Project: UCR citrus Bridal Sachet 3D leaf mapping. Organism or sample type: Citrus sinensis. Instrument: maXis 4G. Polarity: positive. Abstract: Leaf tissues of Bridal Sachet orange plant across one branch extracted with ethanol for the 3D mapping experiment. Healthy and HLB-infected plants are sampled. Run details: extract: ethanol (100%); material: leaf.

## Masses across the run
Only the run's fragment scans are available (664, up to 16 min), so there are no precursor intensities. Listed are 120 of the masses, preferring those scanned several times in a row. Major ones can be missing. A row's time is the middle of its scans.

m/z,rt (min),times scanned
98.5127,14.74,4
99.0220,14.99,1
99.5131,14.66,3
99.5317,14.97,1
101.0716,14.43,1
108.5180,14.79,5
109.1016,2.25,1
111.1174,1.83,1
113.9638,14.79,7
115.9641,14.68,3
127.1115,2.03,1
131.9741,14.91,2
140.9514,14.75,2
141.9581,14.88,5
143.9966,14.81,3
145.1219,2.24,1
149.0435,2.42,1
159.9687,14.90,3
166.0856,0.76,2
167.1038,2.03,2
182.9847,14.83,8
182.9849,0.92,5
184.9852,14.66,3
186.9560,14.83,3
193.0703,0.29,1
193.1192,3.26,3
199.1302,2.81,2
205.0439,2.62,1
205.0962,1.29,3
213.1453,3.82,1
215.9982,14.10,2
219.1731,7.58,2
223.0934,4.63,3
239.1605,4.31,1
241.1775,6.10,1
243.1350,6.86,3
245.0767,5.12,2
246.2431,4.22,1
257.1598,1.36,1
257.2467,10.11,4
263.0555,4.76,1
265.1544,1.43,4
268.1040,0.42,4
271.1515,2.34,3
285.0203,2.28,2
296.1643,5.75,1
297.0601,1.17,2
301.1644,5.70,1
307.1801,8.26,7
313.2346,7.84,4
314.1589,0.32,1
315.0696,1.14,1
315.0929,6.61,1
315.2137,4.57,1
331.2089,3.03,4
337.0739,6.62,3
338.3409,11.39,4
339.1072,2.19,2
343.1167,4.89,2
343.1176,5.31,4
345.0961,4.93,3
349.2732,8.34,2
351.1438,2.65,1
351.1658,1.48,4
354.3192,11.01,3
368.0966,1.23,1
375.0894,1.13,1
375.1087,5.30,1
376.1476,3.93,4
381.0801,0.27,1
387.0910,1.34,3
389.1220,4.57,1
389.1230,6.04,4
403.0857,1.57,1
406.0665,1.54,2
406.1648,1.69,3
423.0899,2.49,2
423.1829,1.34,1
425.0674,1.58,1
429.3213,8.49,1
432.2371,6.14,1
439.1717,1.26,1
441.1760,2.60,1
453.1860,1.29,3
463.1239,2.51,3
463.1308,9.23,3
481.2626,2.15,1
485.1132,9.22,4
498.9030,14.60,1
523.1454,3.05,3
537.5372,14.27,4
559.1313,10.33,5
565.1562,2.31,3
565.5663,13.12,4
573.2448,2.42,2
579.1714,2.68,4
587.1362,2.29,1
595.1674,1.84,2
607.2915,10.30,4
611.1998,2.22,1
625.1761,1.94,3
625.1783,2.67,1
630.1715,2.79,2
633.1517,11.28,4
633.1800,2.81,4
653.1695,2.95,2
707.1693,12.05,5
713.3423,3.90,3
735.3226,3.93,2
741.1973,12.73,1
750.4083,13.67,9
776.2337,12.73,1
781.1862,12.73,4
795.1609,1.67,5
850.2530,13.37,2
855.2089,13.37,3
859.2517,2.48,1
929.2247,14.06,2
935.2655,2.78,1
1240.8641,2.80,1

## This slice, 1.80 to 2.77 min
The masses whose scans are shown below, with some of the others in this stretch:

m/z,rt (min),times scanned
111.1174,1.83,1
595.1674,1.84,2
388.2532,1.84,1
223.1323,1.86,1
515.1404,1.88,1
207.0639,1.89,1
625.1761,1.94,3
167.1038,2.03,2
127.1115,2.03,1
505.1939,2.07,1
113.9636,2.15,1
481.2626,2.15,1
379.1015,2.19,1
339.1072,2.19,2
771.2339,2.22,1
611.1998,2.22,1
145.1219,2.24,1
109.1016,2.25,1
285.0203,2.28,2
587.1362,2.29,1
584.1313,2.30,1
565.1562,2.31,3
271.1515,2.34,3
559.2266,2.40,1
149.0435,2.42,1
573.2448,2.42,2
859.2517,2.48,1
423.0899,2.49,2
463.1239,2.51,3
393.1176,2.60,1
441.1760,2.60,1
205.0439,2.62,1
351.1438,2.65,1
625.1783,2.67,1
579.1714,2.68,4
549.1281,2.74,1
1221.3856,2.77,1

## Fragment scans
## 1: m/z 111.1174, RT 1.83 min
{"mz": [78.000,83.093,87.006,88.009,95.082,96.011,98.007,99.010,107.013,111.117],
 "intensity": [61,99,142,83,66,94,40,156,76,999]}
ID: Ion formula probably C8H15+. A better scan would help confirm this.

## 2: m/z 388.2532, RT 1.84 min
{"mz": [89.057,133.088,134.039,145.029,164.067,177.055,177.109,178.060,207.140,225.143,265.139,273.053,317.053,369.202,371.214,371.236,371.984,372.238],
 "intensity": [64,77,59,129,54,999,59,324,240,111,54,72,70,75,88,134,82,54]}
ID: Ion formula probably C16H38NO9+. Another ion of the same compound would help confirm this.
Peak assignments:
- 145.029 C9H5O2+
- 177.055 C10H9O3+

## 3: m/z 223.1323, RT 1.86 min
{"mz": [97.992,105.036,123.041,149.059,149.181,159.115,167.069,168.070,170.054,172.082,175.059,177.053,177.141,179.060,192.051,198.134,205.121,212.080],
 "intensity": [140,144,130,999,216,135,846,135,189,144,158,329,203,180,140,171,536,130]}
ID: Ion formula C13H19O3+; adduct and structure open.

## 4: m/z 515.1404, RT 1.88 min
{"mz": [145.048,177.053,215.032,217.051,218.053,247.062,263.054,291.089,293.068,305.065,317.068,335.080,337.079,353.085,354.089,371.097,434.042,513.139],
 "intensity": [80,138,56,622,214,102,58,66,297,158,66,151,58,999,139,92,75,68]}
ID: Ion formula C22H27O14+; adduct and structure open. A better scan would help confirm this.
Peak assignments:
- 145.048 C6H9O4+
- 177.053 C10H9O3+
- 215.032 C12H7O4+
- 217.051 C12H9O4+
- 247.062 C13H11O5+
- 263.054 C13H11O6+
- 291.089 C8H19O11+
- 293.068 C7H17O12+
- 305.065 C15H13O7+
- 317.068 C9H17O12+
- 335.080 C9H19O13+
- 353.085 C16H17O9+
- 371.097 C16H19O10+

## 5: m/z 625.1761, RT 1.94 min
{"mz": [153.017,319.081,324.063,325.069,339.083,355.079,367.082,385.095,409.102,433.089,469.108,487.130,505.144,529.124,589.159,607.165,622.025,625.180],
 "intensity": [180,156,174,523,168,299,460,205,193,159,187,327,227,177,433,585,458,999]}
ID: Ion formula probably C28H33O16+.
Peak assignments:
- 153.017 C7H5O4+
- 319.081 C16H15O7+
- 325.069 C18H13O6+
- 339.083 C19H15O6+
- 355.079 C19H15O7+
- 367.082 C20H15O7+
- 385.095 C13H21O13+
- 487.130 C17H27O16+
- 607.165 C28H31O15+ (H2O lost)
- 625.180 C28H33O16+ (precursor)

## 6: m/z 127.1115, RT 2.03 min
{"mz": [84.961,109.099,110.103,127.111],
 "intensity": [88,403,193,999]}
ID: Likely formula C8H14O ([M+H]+, ion C8H15O+).

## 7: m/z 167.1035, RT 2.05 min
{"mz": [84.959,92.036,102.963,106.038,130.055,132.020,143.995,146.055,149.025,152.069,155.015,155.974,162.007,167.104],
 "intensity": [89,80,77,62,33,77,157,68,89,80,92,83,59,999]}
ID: Ion formula probably C6H11N6+. A better scan would help confirm this.

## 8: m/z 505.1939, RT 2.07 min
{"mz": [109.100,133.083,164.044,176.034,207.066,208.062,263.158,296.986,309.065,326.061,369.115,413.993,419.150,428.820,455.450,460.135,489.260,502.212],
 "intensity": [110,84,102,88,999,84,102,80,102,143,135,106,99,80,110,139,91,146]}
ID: Ion formula probably C22H33O13+. A better scan would help confirm this.
Structure candidates for C22H32O13 [M+H]+, most likely first:
- COc1cc(C=CC(=O)OCC2OC(OCC(C)(O)C(O)CO)C(O)C(O)C2O)cc(OC)c1O, p=0.11
- COc1cc(C=CC(=O)OCC2OC(OCC(O)C(C)(O)CO)C(O)C(O)C2O)cc(OC)c1O, p=0.08
- none of these, p=0.81
Peak assignments:
- 109.100 C8H13+
- 207.066 C11H11O4+
- 369.115 C17H21O9+
- 419.150 C18H27O11+ (C4H6O2 lost)

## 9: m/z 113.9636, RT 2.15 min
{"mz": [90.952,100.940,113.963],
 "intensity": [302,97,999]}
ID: Likely inorganic or metal-containing ion. A better scan would help confirm this.

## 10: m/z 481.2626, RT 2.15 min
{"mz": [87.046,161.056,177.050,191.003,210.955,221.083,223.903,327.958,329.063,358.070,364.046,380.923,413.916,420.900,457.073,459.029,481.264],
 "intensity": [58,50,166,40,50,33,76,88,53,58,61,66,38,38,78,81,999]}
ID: Ion formula probably C20H42NaO11+. Another ion of the same compound would help confirm this.

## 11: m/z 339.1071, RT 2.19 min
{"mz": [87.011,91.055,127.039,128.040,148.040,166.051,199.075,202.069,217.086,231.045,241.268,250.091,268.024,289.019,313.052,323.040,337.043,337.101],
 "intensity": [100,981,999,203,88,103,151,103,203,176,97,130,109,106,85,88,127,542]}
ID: Ion formula probably C16H19O8+.
Peak assignments:
- 91.055 C7H7+
- 127.039 C6H7O3+
- 199.075 C13H11O2+
- 217.086 C13H13O3+

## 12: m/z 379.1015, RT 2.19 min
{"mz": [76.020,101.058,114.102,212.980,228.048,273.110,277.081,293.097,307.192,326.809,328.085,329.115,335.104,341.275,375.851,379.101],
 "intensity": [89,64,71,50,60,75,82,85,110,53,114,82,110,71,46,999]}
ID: Ion formula probably C16H20NaO9+. Another ion of the same compound would help confirm this.

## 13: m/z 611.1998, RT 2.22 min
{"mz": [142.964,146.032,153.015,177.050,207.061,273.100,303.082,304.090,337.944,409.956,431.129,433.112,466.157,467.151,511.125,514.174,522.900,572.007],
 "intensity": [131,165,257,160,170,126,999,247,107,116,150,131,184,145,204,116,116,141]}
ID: Tentatively Hesperidin, COc1ccc(C2CC(=O)c3c(O)cc(OC4OC(COC5OC(C)C(O)C(O)C5O)C(O)C(O)C4O)cc3O2)cc1O or a related isomer (C28H34O15, [M+H]+). Class: Flavonoids.
Peak assignments:
- 431.129 C22H23O9+
- 433.112 C21H21O10+
- 467.151 C22H27O11+
- 511.125 C26H23O11+

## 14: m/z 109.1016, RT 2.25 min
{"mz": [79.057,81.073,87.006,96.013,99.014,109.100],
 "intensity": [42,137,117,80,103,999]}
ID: Ion formula probably C8H13+. A better scan would help confirm this.

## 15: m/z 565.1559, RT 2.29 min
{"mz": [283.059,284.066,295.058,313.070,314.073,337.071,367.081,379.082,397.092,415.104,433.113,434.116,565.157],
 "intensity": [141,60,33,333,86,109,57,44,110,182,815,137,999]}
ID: Likely formula C26H28O14 ([M+H]+, ion C26H29O14+). Class: Flavonoids.
Structure candidates for C26H28O14 [M+H]+, most likely first:
- Isovitexin 2''-O-arabinoside, O=c1cc(-c2ccc(O)cc2)oc2cc(O)c(C3OC(CO)C(O)C(O)C3OC3OCC(O)C(O)C3O)c(O)c12, p=0.10
- O=c1cc(-c2ccc(O)cc2)oc2c(C3OC(CO)C(O)C(O)C3OC3OCC(O)C(O)C3O)c(O)cc(O)c12, p=0.06
- O=c1cc(-c2ccc(O)cc2)oc2c(C3OC(CO)C(O)C(O)C3OC3OC(CO)C(O)C3O)c(O)cc(O)c12, p=0.04
- none of these, p=0.80
Peak assignments:
- 283.059 C16H11O5+
- 295.058 C17H11O5+
- 313.070 C17H13O6+
- 337.071 C19H13O6+
- 367.081 C20H15O7+
- 379.082 C14H19O12+
- 397.092 C21H17O8+
- 433.113 C21H21O10+
- 565.157 C26H29O14+ (precursor)

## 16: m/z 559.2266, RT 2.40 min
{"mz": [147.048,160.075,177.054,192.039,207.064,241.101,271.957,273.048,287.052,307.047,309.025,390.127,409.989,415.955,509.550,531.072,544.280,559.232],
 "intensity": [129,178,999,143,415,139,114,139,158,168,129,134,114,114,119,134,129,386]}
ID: Likely formula C28H34N2O10 ([M+H]+, ion C28H35N2O10+). A better scan would help confirm this.
Structure candidates for C28H34N2O10 [M+H]+, most likely first:
- CNCCc1c[nH]c2ccc(OC3OC(COC(=O)C=Cc4cc(OC)c(O)c(OC)c4)C(O)C(O)C3O)cc12 (in silico), p=0.12
- none of these, p=0.88
Peak assignments:
- 160.075 C10H10NO+
- 177.054 C10H9O3+
- 207.064 C11H11O4+
- 273.048 C13H9N2O5+
- 559.232 C28H35N2O10+ (precursor)

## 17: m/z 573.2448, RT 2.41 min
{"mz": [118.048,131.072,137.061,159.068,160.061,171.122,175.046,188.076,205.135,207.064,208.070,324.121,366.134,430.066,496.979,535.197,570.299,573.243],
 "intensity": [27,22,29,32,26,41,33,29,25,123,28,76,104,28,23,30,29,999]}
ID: Ion formula probably C29H37N2O10+. A better scan would help confirm this.
Peak assignments:
- 118.048 C4H8NO3+
- 137.061 C8H9O2+
- 207.064 C11H11O4+
- 324.121 C19H18NO4+
- 366.134 C21H20NO5+
- 573.243 C29H37N2O10+ (precursor)

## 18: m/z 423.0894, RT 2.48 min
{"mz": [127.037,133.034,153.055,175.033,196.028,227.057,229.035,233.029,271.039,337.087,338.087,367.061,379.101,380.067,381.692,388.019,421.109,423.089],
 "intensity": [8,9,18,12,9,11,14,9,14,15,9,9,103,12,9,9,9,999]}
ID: Ion formula probably C17H20NaO11+.
Peak assignments:
- 153.055 C8H9O3+
- 229.035 C9H9O7+
- 233.029 C8H9O8+
- 271.039 C9H12NaO8+
- 337.087 C14H18NaO8+ (C3H2O3 lost)
- 379.101 C16H20NaO9+ (CO2 lost)
- 423.089 C17H20NaO11+ (precursor)

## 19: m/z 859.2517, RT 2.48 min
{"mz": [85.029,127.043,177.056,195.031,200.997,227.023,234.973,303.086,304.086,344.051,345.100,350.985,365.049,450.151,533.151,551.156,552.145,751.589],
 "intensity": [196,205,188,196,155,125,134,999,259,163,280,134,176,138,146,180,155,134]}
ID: Ion formula probably C37H47O23+. A better scan would help confirm this.
Peak assignments:
- 85.029 C4H5O2+
- 303.086 C16H15O6+
- 345.100 C11H21O12+
- 350.985 C10H7O14+
- 365.049 C16H13O10+
- 551.156 C22H31O16+

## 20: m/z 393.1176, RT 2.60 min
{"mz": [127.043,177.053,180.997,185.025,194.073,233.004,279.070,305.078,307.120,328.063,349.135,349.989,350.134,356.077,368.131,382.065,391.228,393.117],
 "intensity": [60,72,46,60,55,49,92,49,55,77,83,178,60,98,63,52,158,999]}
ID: Ion formula C17H22NaO9+; adduct and structure open. Another ion of the same compound would help confirm this.

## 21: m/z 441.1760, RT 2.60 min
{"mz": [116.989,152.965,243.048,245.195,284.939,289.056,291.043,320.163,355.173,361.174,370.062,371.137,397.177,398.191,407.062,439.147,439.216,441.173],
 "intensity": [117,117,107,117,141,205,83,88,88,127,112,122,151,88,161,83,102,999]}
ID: Ion formula probably C19H30NaO10+. A better scan would help confirm this.

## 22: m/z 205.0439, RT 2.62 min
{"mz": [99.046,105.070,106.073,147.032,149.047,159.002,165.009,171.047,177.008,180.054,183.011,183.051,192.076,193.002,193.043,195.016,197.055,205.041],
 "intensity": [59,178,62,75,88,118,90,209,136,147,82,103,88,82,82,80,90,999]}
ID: Neutral losses: C2H6O to 159.002. No confident formula. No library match.

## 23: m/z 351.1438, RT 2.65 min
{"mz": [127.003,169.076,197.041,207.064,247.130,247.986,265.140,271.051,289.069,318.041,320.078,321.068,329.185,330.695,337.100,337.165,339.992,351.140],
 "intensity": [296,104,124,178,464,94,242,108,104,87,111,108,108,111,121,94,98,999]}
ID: Formula candidates: C18H23O7+ 0.13. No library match.

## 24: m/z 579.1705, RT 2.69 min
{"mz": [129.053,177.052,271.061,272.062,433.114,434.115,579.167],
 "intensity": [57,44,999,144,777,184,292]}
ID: Tentatively Isorhoifolin, CC1OC(OCC2OC(Oc3cc(O)c4c(=O)cc(-c5ccc(O)cc5)oc4c3)C(O)C(O)C2O)C(O)C(O)C1O or a related isomer (C27H30O14, [M+H]+).
Peak assignments:
- 129.053 C6H9O3+
- 271.061 C15H11O5+
- 433.114 C21H21O10+
- 579.167 C27H31O14+ (precursor)

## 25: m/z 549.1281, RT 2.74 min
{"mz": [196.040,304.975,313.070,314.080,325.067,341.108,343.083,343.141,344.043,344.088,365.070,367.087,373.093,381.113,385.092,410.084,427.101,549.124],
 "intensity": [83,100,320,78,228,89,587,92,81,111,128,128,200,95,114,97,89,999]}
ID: Likely formula C25H24O14 ([M+H]+, ion C25H25O14+). A better scan would help confirm this.
Peak assignments:
- 304.975 C9H5O12+
- 313.070 C17H13O6+
- 325.067 C18H13O6+
- 365.070 C13H17O12+
- 367.087 C13H19O12+
- 373.093 C19H17O8+
- 381.113 C18H21O9+
- 385.092 C20H17O8+
- 427.101 C22H19O9+
- 549.124 C25H25O14+ (precursor)

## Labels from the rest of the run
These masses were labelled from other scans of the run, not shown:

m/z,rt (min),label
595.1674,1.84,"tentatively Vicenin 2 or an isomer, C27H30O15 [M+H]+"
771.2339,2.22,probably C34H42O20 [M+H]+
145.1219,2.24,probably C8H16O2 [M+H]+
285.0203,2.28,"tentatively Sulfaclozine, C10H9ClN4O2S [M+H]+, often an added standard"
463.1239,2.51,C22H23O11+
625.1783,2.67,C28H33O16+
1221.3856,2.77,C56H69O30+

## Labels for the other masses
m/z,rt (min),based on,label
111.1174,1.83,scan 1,tentatively C8H15+
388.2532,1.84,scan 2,tentatively C16H38NO9+
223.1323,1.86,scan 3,probably C13H19O3+
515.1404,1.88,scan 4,probably C22H27O14+
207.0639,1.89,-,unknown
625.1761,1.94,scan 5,tentatively C28H33O16+
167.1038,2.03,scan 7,tentatively C6H11N6+
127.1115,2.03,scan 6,probably C8H14O [M+H]+
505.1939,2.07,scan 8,tentatively C22H33O13+
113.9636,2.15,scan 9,probably an inorganic or metal-containing ion
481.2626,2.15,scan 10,tentatively C20H42NaO11+
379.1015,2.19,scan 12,tentatively C16H20NaO9+
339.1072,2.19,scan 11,tentatively C16H19O8+
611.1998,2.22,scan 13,"tentatively Hesperidin or an isomer, C28H34O15 [M+H]+"
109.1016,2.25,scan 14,tentatively C8H13+
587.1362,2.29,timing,probably [M+Na]+ of the molecule that gives 565.1562 (C26H28O14)
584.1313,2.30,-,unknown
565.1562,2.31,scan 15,probably C26H28O14 [M+H]+
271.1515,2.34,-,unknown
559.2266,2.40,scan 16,probably C28H34N2O10 [M+H]+
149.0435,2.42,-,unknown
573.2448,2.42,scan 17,tentatively C29H37N2O10+
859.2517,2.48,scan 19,tentatively C37H47O23+
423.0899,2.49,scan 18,tentatively C17H20NaO11+
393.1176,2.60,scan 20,probably C17H22NaO9+
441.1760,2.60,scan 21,tentatively C19H30NaO10+
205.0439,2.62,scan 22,unknown
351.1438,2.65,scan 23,unknown
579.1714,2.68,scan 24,"tentatively Isorhoifolin or an isomer, C27H30O14 [M+H]+"
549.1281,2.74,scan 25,probably C25H24O14 [M+H]+

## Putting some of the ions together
- At 2.31 min, 2 masses probably come from one molecule, C26H28O14: 565.1562 [M+H]+ and 587.1362 [M+Na]+.